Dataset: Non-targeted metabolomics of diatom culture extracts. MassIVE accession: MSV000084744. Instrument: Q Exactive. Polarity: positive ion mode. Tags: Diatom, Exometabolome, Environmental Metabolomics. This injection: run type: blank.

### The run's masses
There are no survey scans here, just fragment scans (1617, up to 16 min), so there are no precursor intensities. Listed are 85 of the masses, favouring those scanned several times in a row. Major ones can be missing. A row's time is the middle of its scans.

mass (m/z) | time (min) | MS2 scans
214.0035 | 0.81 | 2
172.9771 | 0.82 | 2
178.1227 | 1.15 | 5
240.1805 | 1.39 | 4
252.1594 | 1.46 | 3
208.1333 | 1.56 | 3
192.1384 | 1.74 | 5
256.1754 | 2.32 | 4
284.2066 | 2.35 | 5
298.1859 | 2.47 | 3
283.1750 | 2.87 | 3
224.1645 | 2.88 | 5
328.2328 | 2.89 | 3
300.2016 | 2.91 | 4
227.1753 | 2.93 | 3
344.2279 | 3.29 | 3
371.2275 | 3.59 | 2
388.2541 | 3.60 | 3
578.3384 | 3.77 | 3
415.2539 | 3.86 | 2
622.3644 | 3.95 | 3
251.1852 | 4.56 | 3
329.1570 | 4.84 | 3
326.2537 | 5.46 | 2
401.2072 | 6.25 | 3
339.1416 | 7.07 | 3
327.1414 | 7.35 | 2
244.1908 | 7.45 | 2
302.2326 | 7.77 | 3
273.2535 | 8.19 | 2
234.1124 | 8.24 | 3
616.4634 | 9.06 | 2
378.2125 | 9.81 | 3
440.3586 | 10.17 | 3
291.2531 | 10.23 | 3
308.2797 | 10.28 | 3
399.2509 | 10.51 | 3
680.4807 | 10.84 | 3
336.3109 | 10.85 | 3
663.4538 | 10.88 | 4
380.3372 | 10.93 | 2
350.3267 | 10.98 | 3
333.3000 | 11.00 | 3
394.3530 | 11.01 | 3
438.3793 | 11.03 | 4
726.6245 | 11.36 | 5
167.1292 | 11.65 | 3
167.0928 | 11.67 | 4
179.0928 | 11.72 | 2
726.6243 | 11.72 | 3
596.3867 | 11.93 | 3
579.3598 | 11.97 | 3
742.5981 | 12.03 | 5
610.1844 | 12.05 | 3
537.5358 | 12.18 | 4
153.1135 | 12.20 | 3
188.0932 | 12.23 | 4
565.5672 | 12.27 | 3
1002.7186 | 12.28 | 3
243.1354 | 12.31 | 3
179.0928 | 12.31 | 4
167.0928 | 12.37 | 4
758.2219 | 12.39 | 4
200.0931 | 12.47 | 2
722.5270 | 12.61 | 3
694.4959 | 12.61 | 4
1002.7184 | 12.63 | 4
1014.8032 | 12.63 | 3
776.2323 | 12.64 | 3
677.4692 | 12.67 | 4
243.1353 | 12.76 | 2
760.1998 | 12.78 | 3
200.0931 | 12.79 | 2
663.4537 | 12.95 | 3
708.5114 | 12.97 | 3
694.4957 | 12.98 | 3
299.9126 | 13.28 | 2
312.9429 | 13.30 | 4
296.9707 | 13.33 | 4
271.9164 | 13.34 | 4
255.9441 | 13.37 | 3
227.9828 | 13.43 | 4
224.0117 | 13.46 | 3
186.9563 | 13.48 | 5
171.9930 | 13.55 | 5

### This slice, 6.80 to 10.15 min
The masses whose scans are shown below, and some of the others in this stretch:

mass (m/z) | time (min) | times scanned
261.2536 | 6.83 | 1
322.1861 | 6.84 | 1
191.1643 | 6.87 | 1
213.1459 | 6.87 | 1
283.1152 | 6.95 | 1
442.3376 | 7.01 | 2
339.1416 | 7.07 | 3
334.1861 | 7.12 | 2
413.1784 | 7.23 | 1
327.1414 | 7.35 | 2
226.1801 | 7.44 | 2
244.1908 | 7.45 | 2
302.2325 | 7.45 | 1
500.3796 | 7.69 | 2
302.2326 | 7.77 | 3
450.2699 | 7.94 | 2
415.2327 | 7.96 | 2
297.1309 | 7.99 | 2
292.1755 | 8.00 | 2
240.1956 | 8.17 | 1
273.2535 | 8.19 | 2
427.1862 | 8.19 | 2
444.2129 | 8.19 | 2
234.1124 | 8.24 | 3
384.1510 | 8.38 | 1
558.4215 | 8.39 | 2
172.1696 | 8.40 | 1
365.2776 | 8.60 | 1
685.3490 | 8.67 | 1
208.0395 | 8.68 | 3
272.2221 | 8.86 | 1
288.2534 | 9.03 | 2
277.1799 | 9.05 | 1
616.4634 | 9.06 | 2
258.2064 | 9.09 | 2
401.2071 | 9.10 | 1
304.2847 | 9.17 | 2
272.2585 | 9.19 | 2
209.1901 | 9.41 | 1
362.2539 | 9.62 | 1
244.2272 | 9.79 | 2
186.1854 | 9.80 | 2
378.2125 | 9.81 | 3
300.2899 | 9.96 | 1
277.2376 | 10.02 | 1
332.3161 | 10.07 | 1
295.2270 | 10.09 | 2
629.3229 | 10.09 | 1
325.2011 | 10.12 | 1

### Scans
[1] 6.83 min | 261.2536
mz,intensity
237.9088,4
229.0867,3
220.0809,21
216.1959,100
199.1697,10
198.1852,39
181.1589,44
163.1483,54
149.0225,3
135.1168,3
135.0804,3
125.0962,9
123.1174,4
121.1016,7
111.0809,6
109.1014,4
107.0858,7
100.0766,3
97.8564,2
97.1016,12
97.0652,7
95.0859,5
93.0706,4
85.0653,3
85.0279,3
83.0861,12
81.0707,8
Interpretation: Ion formula probably C14H33N2O2+.
Fragment ions:
- 216.1959 = C12H26NO2+ (loss of C2H7N)
- 198.1852 = C12H24NO+
- 125.0962 = C8H13O+
- 123.1174 = C9H15+
- 121.1016 = C9H13+
- 111.0809 = C7H11O+
- 109.1014 = C8H13+
- 107.0858 = C8H11+
- 97.1016 = C7H13+
- 97.0652 = C6H9O+
- 95.0859 = C7H11+
- 93.0706 = C7H9+
- 83.0861 = C6H11+
- 81.0707 = C6H9+

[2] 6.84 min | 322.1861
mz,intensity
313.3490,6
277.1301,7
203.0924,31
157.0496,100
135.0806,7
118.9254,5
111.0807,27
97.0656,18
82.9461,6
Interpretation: Ion C14H28NO7+, likely [M+NH4]+ of C14H24O7; structure open.
Fragment ions:
- 277.1301 = C12H21O7+ (loss of C2H7N)
- 203.0924 = C9H15O5+ (loss of C5H13NO2)
- 157.0496 = C7H9O4+
- 135.0806 = C9H11O+
- 111.0807 = C7H11O+
- 97.0656 = C6H9O+

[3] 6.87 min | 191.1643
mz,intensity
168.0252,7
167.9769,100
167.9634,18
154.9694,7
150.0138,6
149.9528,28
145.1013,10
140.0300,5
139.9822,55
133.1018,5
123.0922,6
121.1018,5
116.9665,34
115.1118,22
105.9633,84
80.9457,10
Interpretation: Fragments with one fitting formula: 115.1118 C7H15O+.

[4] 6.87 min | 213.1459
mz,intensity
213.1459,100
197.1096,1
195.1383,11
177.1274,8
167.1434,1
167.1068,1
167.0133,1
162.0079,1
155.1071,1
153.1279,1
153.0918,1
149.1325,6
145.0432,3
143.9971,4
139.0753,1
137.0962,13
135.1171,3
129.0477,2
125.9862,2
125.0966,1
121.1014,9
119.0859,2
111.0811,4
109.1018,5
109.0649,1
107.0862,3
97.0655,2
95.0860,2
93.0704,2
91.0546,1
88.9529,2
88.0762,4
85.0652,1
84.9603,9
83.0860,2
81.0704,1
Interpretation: Fragments with one fitting formula: 155.1071 C9H15O2+, 137.0962 C9H13O+.

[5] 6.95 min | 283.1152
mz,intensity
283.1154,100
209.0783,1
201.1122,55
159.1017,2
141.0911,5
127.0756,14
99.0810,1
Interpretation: Ion formula probably C12H20NaO6+.
Fragment ions:
- 283.1154 = precursor
- 201.1122 = C10H17O4+ (loss of C2H3NaO2)
- 141.0911 = C8H13O2+ (loss of C4H7NaO4)
- 127.0756 = C7H11O2+ (loss of C5H9NaO4)
Structure candidates for C12H20O6 [M+Na]+, most likely first:
- COC1(C)CC(OC(C)=O)OC(C)C1OC(C)=O, p=10%
- 2,2-bis(acetyloxymethyl)butyl acetate, CCC(COC(C)=O)(COC(C)=O)COC(C)=O, p=7%
- other, p=83%

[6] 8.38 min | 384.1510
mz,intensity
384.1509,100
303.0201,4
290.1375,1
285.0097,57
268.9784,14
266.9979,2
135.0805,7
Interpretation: Reads as siloxane background ion.

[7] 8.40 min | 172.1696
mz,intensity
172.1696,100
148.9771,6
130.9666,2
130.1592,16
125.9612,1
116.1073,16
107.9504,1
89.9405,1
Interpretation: [M+H]+ of C10H21NO; best candidate, uncertain: N,N-Dibutylacetamide, CCCCN(CCCC)C(C)=O. Class: Carboxylic acids and derivatives.
Fragment ions:
- 172.1696 = precursor
- 130.1592 = C8H20N+ (loss of C2H2O)
- 116.1073 = C6H14NO+ (loss of C4H8)
Structure candidates for C10H21NO [M+H]+, most likely first:
- N,N-Dibutylacetamide, CCCCN(CCCC)C(C)=O, p=65%
- other, p=35%

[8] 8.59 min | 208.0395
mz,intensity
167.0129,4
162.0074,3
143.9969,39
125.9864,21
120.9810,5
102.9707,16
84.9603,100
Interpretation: Reads as calcium adduct ion (CaC7H10N3O2+).

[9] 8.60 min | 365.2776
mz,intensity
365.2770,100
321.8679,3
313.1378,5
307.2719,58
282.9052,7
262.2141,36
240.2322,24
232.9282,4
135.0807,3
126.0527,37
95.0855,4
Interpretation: Ion formula C19H38N2NaO3+; adduct and structure open. Class: Carboxylic acids and derivatives.
Fragment ions:
- 365.2770 = precursor
- 262.2141 = C15H29NNaO+ (loss of C4H9NO2)
- 240.2322 = C15H30NO+ (loss of C4H8NNaO2)
- 135.0807 = C9H11O+
- 126.0527 = C4H9NNaO2+
- 95.0855 = C7H11+

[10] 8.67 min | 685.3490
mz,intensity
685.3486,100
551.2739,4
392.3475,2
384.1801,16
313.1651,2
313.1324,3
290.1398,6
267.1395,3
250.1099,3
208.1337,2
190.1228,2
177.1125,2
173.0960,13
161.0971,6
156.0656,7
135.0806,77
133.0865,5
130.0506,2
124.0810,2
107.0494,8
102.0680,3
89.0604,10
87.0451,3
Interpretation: Ion C40H49N2O8+, likely [M+H]+ of C40H48N2O8; structure open. Class: Benzene and substituted derivatives.
Fragment ions:
- 685.3486 = precursor
- 384.1801 = C19H28O8+•
- 290.1398 = C16H20NO4+
- 173.0960 = C12H13O+
- 161.0971 = C11H13O+
- 156.0656 = C7H10NO3+
- 135.0806 = C9H11O+
- 107.0494 = C7H7O+
- 87.0451 = C4H7O2+
Structure candidates for C40H48N2O8 [M+H]+, most likely first:
- CC(C)(c1ccc(O)cc1)c1ccc(OCC(O)CNC(=O)CCC(=O)NCC(O)COc2ccc(C(C)(C)c3ccc(O)cc3)cc2)cc1 (in silico), p=22%
- other, p=78%

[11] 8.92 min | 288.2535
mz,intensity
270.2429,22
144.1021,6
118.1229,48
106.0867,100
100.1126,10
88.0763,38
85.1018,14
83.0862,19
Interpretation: [M+H]+ of C16H33NO3; probably Lauryl diethanolamide, CCCCCCCCCCCC(=O)N(CCO)CCO or a near isomer. Class: Fatty Acyls.
Fragment ions:
- 270.2429 = C16H32NO2+ (loss of H2O)
- 144.1021 = C7H14NO2+ (loss of C9H20O)
- 118.1229 = C6H16NO+ (loss of C10H18O2)
- 106.0867 = C4H12NO2+ (loss of C12H22O)
- 100.1126 = C6H14N+ (loss of C10H20O3)
- 88.0763 = C4H10NO+
- 85.1018 = C6H13+
- 83.0862 = C6H11+

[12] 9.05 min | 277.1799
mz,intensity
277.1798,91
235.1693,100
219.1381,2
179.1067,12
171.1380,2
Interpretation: Ion C17H25O3+, likely [M+H]+ of C17H24O3; structure open.
Fragment ions:
- 277.1798 = precursor
- 235.1693 = C15H23O2+ (loss of C2H2O)
- 179.1067 = C11H15O2+ (loss of C6H10O)
Structure candidates for C17H24O3 [M+H]+, most likely first:
- (3,6-ditert-butyl-2-formylphenyl) acetate, CC(=O)Oc1c(C(C)(C)C)ccc(C(C)(C)C)c1C=O, p=9%
- (2,6-ditert-butyl-4-formylphenyl) acetate, CC(=O)Oc1c(C(C)(C)C)cc(C=O)cc1C(C)(C)C, p=4%
- CC(=O)OC=C1C=C(C(C)(C)C)C(=O)C(C(C)(C)C)=C1, p=3%
- other, p=84%

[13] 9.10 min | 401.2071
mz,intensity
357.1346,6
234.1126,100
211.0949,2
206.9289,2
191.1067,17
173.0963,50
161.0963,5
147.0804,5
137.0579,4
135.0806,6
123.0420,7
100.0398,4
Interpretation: Ion C22H29N2O5+, likely [M+H]+ of C22H28N2O5; structure open.
Fragment ions:
- 234.1126 = C13H16NO3+ (loss of C9H13NO2)
- 191.1067 = C12H15O2+
- 173.0963 = C12H13O+
- 161.0963 = C11H13O+
- 147.0804 = C10H11O+
- 135.0806 = C9H11O+
- 100.0398 = C4H6NO2+
Structure candidates for C22H28N2O5 [M+H]+, most likely first:
- CC(Cc1ccc(OCC2CNC(=O)O2)cc1)NCC(O)COc1ccccc1 (in silico), p=20%
- other, p=80%

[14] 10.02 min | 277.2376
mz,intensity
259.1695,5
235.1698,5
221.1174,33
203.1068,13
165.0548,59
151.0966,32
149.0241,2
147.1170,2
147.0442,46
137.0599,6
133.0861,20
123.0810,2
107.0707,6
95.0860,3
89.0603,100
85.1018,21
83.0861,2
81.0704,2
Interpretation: [M+H]+ of C15H32O4; best candidate, uncertain: 2-[2-(2-nonoxyethoxy)ethoxy]ethanol, CCCCCCCCCOCCOCCOCCO.
Fragment ions:
- 151.0966 = C6H15O4+ (loss of C9H18)
- 107.0707 = C4H11O3+ (loss of C11H22O)
- 85.1018 = C6H13+ (loss of C9H20O4)
Structure candidates for C15H32O4 [M+H]+, most likely first:
- 2-[2-(2-nonoxyethoxy)ethoxy]ethanol, CCCCCCCCCOCCOCCOCCO, p=61%
- other, p=39%

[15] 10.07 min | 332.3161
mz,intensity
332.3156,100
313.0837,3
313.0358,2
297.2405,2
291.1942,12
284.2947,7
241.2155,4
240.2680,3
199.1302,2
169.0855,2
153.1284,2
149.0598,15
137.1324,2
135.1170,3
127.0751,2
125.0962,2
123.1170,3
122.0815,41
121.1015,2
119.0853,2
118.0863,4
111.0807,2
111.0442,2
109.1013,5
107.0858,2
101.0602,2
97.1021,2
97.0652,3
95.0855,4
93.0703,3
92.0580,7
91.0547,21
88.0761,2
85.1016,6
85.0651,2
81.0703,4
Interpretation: Ion formula probably C19H42NO3+. The call may need more than this one scan.
Fragment ions:
- 332.3156 = precursor
- 153.1284 = C10H17O+
- 137.1324 = C10H17+
- 135.1170 = C10H15+
- 127.0751 = C7H11O2+
- 125.0962 = C8H13O+
- 123.1170 = C9H15+
- 122.0815 = C4H12NO3+
- 121.1015 = C9H13+
- 119.0853 = C9H11+
- 118.0863 = C5H12NO2+
- 111.0807 = C7H11O+
- 109.1013 = C8H13+
- 107.0858 = C8H11+
- 101.0602 = C5H9O2+
- 97.1021 = C7H13+
- 97.0652 = C6H9O+
- 95.0855 = C7H11+
- 93.0703 = C7H9+
- 91.0547 = C7H7+
- 88.0761 = C4H10NO+
- 85.1016 = C6H13+
- 85.0651 = C5H9O+
- 81.0703 = C6H9+

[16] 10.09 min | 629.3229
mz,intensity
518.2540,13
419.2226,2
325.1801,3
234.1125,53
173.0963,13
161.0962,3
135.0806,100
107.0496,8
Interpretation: Ion C37H45N2O7+, likely [M+NH4]+ of C37H41NO7; structure open.
Fragment ions:
- 234.1125 = C13H16NO3+
- 173.0963 = C12H13O+
- 135.0806 = C9H11O+
- 107.0496 = C7H7O+
Structure candidates for C37H41NO7 [M+NH4]+, most likely first:
- CC(C)(c1ccc(O)cc1)c1ccc(OCC(O)COc2ccc(C(C)(C)c3ccc(OCC4CNC(=O)O4)cc3)cc2)cc1 (in silico), p=19%
- other, p=81%

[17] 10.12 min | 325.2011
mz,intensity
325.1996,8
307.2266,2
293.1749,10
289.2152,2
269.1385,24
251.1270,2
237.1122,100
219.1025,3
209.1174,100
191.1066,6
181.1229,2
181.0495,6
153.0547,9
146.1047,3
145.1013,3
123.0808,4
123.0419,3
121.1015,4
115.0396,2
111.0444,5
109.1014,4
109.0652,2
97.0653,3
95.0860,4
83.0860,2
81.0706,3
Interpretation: Ion C18H29O5+, likely [M+H]+ of C18H28O5; structure open.
Fragment ions:
- 325.1996 = precursor
- 293.1749 = C17H25O4+ (loss of CH4O)
- 269.1385 = C14H21O5+ (loss of C4H8)
- 237.1122 = C13H17O4+ (loss of C5H12O)
- 209.1174 = C12H17O3+ (loss of C6H12O2)
- 191.1066 = C12H15O2+ (loss of C6H14O3)
- 181.0495 = C9H9O4+ (loss of C9H20O)
- 153.0547 = C8H9O3+ (loss of C10H20O2)
- 123.0808 = C8H11O+
- 111.0444 = C6H7O2+
- 109.1014 = C8H13+
- 95.0860 = C7H11+

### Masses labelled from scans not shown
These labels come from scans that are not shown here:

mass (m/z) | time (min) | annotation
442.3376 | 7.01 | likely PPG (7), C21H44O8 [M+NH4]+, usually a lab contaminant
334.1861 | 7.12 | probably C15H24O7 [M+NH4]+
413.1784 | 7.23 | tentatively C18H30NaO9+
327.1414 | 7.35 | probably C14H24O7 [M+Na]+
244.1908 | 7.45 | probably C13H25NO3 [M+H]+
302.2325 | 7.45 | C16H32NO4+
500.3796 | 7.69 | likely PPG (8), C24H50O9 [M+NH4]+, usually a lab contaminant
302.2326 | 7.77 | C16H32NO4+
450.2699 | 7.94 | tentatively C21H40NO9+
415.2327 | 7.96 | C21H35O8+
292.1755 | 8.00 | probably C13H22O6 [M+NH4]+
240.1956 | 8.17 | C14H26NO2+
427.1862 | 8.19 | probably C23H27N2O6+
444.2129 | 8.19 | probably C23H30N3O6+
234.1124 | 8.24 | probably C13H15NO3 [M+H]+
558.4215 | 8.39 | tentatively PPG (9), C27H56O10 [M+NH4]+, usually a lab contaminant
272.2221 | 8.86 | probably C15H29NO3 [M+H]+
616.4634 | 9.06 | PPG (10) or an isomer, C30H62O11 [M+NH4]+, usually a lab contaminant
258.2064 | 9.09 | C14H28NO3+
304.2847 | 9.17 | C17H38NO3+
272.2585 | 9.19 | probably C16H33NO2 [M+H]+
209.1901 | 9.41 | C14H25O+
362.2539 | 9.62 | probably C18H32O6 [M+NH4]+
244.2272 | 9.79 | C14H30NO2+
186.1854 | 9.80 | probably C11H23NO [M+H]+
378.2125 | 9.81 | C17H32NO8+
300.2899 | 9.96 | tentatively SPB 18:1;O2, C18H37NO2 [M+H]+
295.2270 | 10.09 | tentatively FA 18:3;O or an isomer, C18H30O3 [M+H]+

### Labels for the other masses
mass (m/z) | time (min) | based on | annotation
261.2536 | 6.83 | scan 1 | tentatively C14H33N2O2+
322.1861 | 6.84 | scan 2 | probably C14H24O7 [M+NH4]+
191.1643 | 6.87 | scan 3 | unassigned
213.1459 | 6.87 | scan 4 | unassigned
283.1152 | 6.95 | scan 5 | tentatively C12H20NaO6+
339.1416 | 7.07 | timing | probably [M+Na]+ of the molecule that gives 334.1861 (C15H24O7)
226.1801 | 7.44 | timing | probably [M+H-H2O]+ of the molecule that gives 244.1908 (C13H25NO3)
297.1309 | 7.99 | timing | probably [M+Na]+ of the molecule that gives 292.1755 (C13H22O6)
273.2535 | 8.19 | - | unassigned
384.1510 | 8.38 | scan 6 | probably a siloxane background ion
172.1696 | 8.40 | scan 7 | tentatively N,N-Dibutylacetamide, C10H21NO [M+H]+, usually a lab contaminant
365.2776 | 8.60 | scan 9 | C19H38N2NaO3+
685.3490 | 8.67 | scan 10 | probably C40H48N2O8 [M+H]+
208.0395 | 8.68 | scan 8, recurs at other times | probably a calcium adduct ion (perhaps background, or a peak's tail)
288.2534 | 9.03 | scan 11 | likely Lauryl diethanolamide or an isomer, C16H33NO3 [M+H]+, usually a lab contaminant
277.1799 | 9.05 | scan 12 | probably C17H24O3 [M+H]+
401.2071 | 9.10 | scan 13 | probably C22H28N2O5 [M+H]+
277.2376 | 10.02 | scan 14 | tentatively 2-[2-(2-nonoxyethoxy)ethoxy]ethanol, C15H32O4 [M+H]+, usually a lab contaminant
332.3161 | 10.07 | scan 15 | tentatively C19H42NO3+
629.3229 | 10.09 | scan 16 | probably C37H41NO7 [M+NH4]+
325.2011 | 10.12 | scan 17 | probably C18H28O5 [M+H]+

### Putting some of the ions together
- At 7.12 min, 2 masses probably come from one molecule, C15H24O7: 334.1861 [M+NH4]+ and 339.1416 [M+Na]+.
- At 7.45 min, 2 masses probably come from one molecule, C13H25NO3: 244.1908 [M+H]+ and 226.1801 [M+H-H2O]+.
- At 8.00 min, 2 masses probably come from one molecule, C13H22O6: 292.1755 [M+NH4]+ and 297.1309 [M+Na]+.